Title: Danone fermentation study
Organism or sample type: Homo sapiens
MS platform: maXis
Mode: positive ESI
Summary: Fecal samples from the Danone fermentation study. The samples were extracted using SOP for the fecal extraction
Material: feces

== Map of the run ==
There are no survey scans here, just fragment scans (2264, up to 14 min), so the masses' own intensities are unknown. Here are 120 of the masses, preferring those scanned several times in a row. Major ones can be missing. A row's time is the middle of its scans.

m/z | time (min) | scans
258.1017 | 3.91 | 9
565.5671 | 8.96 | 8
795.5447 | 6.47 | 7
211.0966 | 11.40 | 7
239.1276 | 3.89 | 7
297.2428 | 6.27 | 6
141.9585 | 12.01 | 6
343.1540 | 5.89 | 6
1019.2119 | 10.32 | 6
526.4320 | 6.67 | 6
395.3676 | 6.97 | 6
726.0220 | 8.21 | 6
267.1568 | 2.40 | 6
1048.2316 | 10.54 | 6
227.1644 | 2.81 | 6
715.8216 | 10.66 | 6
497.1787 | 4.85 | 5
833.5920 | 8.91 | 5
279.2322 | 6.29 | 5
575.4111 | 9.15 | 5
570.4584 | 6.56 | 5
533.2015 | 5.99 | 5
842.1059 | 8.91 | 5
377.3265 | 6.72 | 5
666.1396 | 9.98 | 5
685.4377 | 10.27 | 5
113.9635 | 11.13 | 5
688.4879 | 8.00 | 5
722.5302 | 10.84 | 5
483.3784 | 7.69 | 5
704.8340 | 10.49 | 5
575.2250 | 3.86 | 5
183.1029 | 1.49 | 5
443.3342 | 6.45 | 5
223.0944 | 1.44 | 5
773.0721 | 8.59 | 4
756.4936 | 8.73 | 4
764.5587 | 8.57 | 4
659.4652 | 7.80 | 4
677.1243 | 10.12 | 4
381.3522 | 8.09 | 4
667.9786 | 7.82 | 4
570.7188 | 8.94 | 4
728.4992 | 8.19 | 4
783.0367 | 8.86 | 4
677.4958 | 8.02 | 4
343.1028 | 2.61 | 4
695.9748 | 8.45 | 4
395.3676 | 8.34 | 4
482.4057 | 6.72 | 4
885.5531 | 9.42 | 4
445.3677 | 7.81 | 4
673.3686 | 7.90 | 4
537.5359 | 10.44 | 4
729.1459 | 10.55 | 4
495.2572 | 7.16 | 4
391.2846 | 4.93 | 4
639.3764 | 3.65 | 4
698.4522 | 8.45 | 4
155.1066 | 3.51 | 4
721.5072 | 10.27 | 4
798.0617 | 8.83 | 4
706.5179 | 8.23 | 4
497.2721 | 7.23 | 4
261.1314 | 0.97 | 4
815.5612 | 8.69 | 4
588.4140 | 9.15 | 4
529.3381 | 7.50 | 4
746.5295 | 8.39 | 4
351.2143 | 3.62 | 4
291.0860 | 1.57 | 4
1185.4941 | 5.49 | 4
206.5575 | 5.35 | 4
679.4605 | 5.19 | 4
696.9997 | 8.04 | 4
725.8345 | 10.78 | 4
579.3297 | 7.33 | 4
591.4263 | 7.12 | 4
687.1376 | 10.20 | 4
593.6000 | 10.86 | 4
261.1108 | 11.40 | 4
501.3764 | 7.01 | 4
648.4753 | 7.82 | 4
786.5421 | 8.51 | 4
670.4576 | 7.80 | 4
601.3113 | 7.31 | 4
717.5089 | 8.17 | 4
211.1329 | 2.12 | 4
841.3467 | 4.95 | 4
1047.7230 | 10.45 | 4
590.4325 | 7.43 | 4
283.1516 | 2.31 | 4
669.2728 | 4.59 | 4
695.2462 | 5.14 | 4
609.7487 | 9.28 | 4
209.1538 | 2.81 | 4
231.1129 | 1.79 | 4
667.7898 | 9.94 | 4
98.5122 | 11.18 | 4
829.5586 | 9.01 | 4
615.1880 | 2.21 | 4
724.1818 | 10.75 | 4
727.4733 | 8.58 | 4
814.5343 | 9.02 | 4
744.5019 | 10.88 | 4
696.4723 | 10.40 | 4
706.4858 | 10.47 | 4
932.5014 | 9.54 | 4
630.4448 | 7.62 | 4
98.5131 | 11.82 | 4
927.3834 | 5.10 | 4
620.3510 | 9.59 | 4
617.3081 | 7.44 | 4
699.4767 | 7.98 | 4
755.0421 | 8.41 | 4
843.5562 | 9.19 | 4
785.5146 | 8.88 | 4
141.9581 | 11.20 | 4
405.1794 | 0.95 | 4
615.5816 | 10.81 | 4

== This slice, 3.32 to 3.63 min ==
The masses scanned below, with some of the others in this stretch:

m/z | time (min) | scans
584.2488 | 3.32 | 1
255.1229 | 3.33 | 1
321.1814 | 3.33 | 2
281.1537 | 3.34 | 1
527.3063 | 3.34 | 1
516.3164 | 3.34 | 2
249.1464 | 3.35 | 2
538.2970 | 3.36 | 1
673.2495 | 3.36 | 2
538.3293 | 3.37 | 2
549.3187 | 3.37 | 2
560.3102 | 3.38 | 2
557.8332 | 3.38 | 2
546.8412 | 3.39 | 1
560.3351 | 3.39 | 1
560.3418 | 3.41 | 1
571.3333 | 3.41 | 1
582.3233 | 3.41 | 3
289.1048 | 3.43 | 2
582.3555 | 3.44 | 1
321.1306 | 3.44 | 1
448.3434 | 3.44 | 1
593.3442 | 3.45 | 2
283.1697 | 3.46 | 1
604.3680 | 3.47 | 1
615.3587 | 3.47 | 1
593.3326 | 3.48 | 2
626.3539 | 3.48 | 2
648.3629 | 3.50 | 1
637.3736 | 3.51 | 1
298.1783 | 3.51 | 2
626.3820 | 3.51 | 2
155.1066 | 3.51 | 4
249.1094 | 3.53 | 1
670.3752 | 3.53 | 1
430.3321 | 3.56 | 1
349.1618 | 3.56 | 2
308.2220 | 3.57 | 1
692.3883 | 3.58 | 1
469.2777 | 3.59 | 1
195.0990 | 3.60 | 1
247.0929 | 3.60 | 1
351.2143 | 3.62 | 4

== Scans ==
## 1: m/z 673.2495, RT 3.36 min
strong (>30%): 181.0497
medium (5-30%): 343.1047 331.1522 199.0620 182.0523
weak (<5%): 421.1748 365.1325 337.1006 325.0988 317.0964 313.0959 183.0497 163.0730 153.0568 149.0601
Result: Likely formula C34H40O14 ([M+H]+, ion C34H41O14+).
Annotated peaks:
- 181.0497 C9H9O4+
- 331.1522 C19H23O5+
- 365.1325 C29H17+

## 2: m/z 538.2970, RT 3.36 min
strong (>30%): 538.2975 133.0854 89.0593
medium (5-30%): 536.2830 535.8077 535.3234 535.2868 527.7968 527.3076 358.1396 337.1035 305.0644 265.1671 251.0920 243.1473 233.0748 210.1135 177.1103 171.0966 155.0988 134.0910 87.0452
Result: Best ion formula, uncertain: C26H45NNaO9+. Another ion of the same compound would help confirm this.

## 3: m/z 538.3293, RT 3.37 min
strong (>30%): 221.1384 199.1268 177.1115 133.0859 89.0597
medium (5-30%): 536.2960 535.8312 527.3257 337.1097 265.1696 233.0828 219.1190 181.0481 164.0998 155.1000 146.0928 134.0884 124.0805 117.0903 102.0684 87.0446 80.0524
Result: By mass alone: 133.0859 C6H13O3+, 89.0597 C4H9O2+, 87.0446 C4H7O2+. Possible markers: 133.0859 (polyethylene glycol unit), 89.0597 (polyethylene glycol unit).

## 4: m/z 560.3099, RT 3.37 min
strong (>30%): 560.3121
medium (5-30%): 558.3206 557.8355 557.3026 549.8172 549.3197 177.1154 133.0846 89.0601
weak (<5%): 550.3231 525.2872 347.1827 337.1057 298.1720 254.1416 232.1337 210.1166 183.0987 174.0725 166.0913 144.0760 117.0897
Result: By mass alone: 144.0760 C5H10N3O2+, 89.0601 C4H9O2+. Possible markers: 89.0601 (polyethylene glycol unit).

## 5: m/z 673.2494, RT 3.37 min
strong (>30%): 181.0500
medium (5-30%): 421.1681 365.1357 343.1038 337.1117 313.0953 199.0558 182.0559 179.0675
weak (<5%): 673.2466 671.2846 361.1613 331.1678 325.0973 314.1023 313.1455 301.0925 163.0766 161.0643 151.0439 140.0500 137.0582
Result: Likely formula C34H40O14 ([M+H]+, ion C34H41O14+). This scan alone may not settle the call.
Annotated peaks:
- 181.0500 C9H9O4+
- 331.1678 C23H23O2+
- 337.1117 C13H21O10+
- 343.1038 C15H19O9+
- 421.1681 C18H29O11+
- 673.2466 C34H41O14+ (precursor)

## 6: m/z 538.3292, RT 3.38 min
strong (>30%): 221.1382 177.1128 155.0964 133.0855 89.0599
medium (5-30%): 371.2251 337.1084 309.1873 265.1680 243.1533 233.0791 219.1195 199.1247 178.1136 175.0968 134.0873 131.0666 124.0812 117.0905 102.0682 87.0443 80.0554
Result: By mass alone: 89.0599 C4H9O2+, 87.0443 C4H7O2+. Possible markers: 89.0599 (polyethylene glycol unit).

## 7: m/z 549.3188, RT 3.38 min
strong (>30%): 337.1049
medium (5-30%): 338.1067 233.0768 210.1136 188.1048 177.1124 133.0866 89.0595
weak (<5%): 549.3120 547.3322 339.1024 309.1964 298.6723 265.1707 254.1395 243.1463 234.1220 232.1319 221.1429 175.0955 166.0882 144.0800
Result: By mass alone: 133.0866 C6H13O3+, 89.0595 C4H9O2+. Possible markers: 133.0866 (polyethylene glycol unit), 89.0595 (polyethylene glycol unit).

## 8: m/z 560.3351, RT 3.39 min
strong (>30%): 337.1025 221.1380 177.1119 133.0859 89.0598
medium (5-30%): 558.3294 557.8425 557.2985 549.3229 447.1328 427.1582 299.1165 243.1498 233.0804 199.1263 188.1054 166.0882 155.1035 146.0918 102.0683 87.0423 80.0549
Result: By mass alone: 146.0918 C5H12N3O2+, 133.0859 C6H13O3+, 89.0598 C4H9O2+. Possible markers: 133.0859 (polyethylene glycol unit), 89.0598 (polyethylene glycol unit).

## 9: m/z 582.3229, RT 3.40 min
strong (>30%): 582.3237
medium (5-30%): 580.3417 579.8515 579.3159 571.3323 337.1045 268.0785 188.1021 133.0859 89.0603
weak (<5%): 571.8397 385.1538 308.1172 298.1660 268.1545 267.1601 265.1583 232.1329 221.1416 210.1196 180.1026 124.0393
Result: Best ion formula, uncertain: C28H49NNaO10+. Another ion of the same compound would help confirm this.

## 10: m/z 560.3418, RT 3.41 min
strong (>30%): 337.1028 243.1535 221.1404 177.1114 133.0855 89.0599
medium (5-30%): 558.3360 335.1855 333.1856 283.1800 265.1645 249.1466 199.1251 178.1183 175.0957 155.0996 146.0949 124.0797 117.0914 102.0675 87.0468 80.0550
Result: Best ion formula, uncertain: C28H50NO10+. This scan alone may not settle the call.
Annotated peaks:
- 89.0599 C4H9O2+
- 117.0914 C6H13O2+
- 133.0855 C6H13O3+
- 175.0957 C8H15O4+
- 177.1114 C8H17O4+
- 221.1404 C13H19NO2+•
- 265.1645 C12H25O6+

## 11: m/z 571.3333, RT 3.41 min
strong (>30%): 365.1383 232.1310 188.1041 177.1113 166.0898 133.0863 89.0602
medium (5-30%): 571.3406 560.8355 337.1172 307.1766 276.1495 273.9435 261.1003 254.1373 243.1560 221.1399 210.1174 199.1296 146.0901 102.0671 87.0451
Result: By mass alone: 133.0863 C6H13O3+, 89.0602 C4H9O2+. Possible markers: 133.0863 (polyethylene glycol unit), 89.0602 (polyethylene glycol unit).

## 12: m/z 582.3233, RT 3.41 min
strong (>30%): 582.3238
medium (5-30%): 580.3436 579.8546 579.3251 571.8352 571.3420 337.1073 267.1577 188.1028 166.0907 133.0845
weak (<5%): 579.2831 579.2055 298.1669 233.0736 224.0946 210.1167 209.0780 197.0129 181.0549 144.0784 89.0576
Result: Best ion formula, uncertain: C28H49NNaO10+. Another ion of the same compound would help confirm this.

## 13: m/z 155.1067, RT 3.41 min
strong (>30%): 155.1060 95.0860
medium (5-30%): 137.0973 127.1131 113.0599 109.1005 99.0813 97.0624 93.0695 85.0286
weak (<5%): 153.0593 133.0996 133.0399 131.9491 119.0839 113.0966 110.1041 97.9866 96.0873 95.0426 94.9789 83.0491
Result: Likely formula C9H14O2 ([M+H]+, ion C9H15O2+). Likely class: Lactones. This scan alone may not settle the call.
Annotated peaks:
- 83.0491 C5H7O+ loss of C4H8O
- 85.0286 C4H5O2+ loss of C5H10
- 93.0695 C7H9+ loss of C2H6O2
- 95.0860 C7H11+ loss of C2H4O2
- 99.0813 C6H11O+ loss of C3H4O
- 109.1005 C8H13+ loss of CH2O2
- 113.0599 C6H9O2+ loss of C3H6
- 113.0966 C7H13O+ loss of C2H2O
- 155.1060 C9H15O2+ (precursor)
Candidates for C9H14O2 [M+H]+, with the chance of each:
- Octahydrocoumarin, trans-(-)-, O=C1CCC2CCCCC2O1 0.30
- 5-pent-1-enyloxolan-2-one, CCCC=CC1CCC(=O)O1 0.16
- 5-(3-methylbut-1-enyl)oxolan-2-one, CC(C)C=CC1CCC(=O)O1 0.04
- 5-(2,2-dimethylcyclopropyl)oxolan-2-one, CC1(C)CC1C1CCC(=O)O1 0.03
- not listed 0.47

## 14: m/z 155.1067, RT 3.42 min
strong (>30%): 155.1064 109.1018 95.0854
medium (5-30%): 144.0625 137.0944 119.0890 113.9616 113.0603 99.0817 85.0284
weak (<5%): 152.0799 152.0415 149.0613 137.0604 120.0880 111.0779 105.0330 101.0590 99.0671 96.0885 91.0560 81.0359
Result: Likely formula C9H14O2 ([M+H]+, ion C9H15O2+). This scan alone may not settle the call.
Annotated peaks:
- 85.0284 C4H5O2+ loss of C5H10
- 95.0854 C7H11+ loss of C2H4O2
- 101.0590 C5H9O2+ loss of C4H6
- 109.1018 C8H13+ loss of CH2O2
- 113.0603 C6H9O2+ loss of C3H6
- 155.1064 C9H15O2+ (precursor)

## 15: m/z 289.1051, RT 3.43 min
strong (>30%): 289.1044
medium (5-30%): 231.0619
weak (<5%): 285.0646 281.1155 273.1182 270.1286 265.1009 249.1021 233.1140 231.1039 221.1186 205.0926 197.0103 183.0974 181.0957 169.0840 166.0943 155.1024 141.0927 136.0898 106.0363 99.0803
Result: Best ion formula, uncertain: C14H18NaO5+.

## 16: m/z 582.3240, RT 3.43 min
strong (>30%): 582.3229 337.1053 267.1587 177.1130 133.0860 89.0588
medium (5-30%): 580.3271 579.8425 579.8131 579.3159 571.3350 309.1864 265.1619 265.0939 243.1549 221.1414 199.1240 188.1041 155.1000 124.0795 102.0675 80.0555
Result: Best ion formula, uncertain: C28H49NNaO10+. Another ion of the same compound would help confirm this.
Annotated peaks:
- 89.0588 C4H9O2+
- 133.0860 C6H13O3+
- 188.1041 C10H15NNaO+
- 221.1414 C13H19NO2+•
- 267.1587 C15H23O4+
- 582.3229 C28H49NNaO10+ (precursor)

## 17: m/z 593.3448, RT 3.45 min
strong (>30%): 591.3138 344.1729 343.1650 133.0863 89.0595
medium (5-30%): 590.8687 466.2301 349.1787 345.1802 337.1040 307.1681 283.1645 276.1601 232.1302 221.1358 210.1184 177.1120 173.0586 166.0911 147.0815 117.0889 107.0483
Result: By mass alone: 133.0863 C6H13O3+, 89.0595 C4H9O2+. Possible markers: 133.0863 (polyethylene glycol unit), 89.0595 (polyethylene glycol unit).

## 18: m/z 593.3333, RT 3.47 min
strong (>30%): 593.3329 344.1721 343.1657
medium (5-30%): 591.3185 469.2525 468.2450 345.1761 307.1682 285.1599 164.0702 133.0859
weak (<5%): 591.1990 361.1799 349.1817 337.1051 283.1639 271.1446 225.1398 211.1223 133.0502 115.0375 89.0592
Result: Likely formula C33H44N4O6 ([M+H]+, ion C33H45N4O6+). Likely class: Tetrapyrroles and derivatives. This scan alone may not settle the call.
Annotated peaks:
- 164.0702 C9H10NO2+
- 211.1223 C14H15N2+
- 271.1446 C16H19N2O2+
- 283.1639 C14H23N2O4+
- 285.1599 C17H21N2O2+
- 307.1682 C21H23O2+
- 343.1657 C19H23N2O4+
- 344.1721 C19H24N2O4+•
- 361.1799 C24H25O3+
- 593.3329 C33H45N4O6+ (precursor)
Candidates for C33H44N4O6 [M+H]+, with the chance of each:
- CCC1=C(C)C(=O)NC1CC1=NC(=Cc2[nH]c(CC3NC(=O)C(CC)C3C)c(C)c2CCC(=O)O)C(CCC(=O)O)=C1C (in silico) 0.10
- CCC=C(C)C(Cc1[nH]c(C=C2N=C(CC3NC(=O)C(C)=C3CC)C(C)=C2CCC(=O)O)c(CCC(=O)O)c1C)NC=O 0.03
- not listed 0.87

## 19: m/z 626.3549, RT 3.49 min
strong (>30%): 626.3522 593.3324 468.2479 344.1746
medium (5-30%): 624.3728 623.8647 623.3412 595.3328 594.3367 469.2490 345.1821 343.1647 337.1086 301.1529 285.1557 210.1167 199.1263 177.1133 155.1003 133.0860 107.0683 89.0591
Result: Best ion formula, uncertain: C30H53NNaO11+. Another ion of the same compound would help confirm this.

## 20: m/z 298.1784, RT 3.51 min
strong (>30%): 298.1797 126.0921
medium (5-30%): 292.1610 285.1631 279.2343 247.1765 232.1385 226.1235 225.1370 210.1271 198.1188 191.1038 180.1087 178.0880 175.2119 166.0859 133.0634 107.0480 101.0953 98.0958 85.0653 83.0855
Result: Best ion formula, uncertain: C17H25NNaO2+. This scan alone may not settle the call.
Annotated peaks:
- 83.0855 C6H11+
- 85.0653 C5H9O+
- 98.0958 C6H12N+
- 101.0953 C6H13O+
- 126.0921 C7H12NO+
- 166.0859 C9H12NO2+
- 191.1038 C10H16NaO2+
- 210.1271 C15H16N+
- 298.1797 C17H25NNaO2+ (precursor)
Candidates for C17H25NO2 [M+Na]+, with the chance of each:
- Menthyl anthranilate, CC1CCC(C(C)C)C(OC(=O)c2ccccc2N)C1 0.13
- not listed 0.87

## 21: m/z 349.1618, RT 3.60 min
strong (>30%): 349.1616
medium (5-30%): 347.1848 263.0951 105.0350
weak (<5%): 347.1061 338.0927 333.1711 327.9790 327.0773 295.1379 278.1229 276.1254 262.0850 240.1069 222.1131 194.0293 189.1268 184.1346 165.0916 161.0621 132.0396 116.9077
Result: By mass alone: 165.0916 C10H13O2+.

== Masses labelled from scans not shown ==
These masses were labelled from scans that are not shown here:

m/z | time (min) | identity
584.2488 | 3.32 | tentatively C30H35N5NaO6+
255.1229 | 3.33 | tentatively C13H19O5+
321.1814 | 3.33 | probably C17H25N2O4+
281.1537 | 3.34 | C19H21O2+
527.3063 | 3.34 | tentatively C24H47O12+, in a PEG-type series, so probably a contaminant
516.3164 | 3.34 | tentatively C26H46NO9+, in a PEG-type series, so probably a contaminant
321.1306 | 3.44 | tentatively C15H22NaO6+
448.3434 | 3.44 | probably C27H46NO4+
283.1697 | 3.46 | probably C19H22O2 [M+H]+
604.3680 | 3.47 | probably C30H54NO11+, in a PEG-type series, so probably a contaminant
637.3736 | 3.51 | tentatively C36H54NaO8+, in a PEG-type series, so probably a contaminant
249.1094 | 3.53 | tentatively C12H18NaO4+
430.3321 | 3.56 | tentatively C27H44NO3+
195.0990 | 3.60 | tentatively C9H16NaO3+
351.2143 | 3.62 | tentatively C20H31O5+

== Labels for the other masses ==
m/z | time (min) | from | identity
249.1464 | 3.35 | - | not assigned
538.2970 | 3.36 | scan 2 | tentatively C26H45NNaO9+, in a PEG-type series, so probably a contaminant
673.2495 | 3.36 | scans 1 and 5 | probably C34H40O14 [M+H]+
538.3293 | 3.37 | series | probably a PEG-type polymer or detergent, in a series with steps of C2H4O
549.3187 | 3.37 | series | probably a PEG-type polymer or detergent, in a series with steps of C2H4O
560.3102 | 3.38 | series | probably a PEG-type polymer or detergent, in a series with steps of C2H4O
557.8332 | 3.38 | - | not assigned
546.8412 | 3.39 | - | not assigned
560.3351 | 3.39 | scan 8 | not assigned
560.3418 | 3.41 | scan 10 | tentatively C28H50NO10+, in a PEG-type series, so probably a contaminant
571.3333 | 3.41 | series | probably a PEG-type polymer or detergent, in a series with steps of C2H4O
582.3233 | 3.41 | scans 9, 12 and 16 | tentatively C28H49NNaO10+, in a PEG-type series, so probably a contaminant
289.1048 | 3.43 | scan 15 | tentatively C14H18NaO5+
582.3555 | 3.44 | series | probably a PEG-type polymer or detergent, in a series with steps of C2H4O
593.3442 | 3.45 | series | probably a PEG-type polymer or detergent, in a series with steps of C2H4O
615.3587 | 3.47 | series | probably a PEG-type polymer or detergent, in a series with steps of C2H4O
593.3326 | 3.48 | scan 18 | probably C33H44N4O6 [M+H]+
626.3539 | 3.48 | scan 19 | tentatively C30H53NNaO11+
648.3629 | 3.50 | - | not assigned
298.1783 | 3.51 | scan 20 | tentatively C17H25NNaO2+
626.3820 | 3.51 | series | probably a PEG-type polymer or detergent, in a series with steps of C2H4O
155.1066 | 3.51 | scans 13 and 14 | probably C9H14O2 [M+H]+
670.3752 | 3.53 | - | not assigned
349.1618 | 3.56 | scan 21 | not assigned
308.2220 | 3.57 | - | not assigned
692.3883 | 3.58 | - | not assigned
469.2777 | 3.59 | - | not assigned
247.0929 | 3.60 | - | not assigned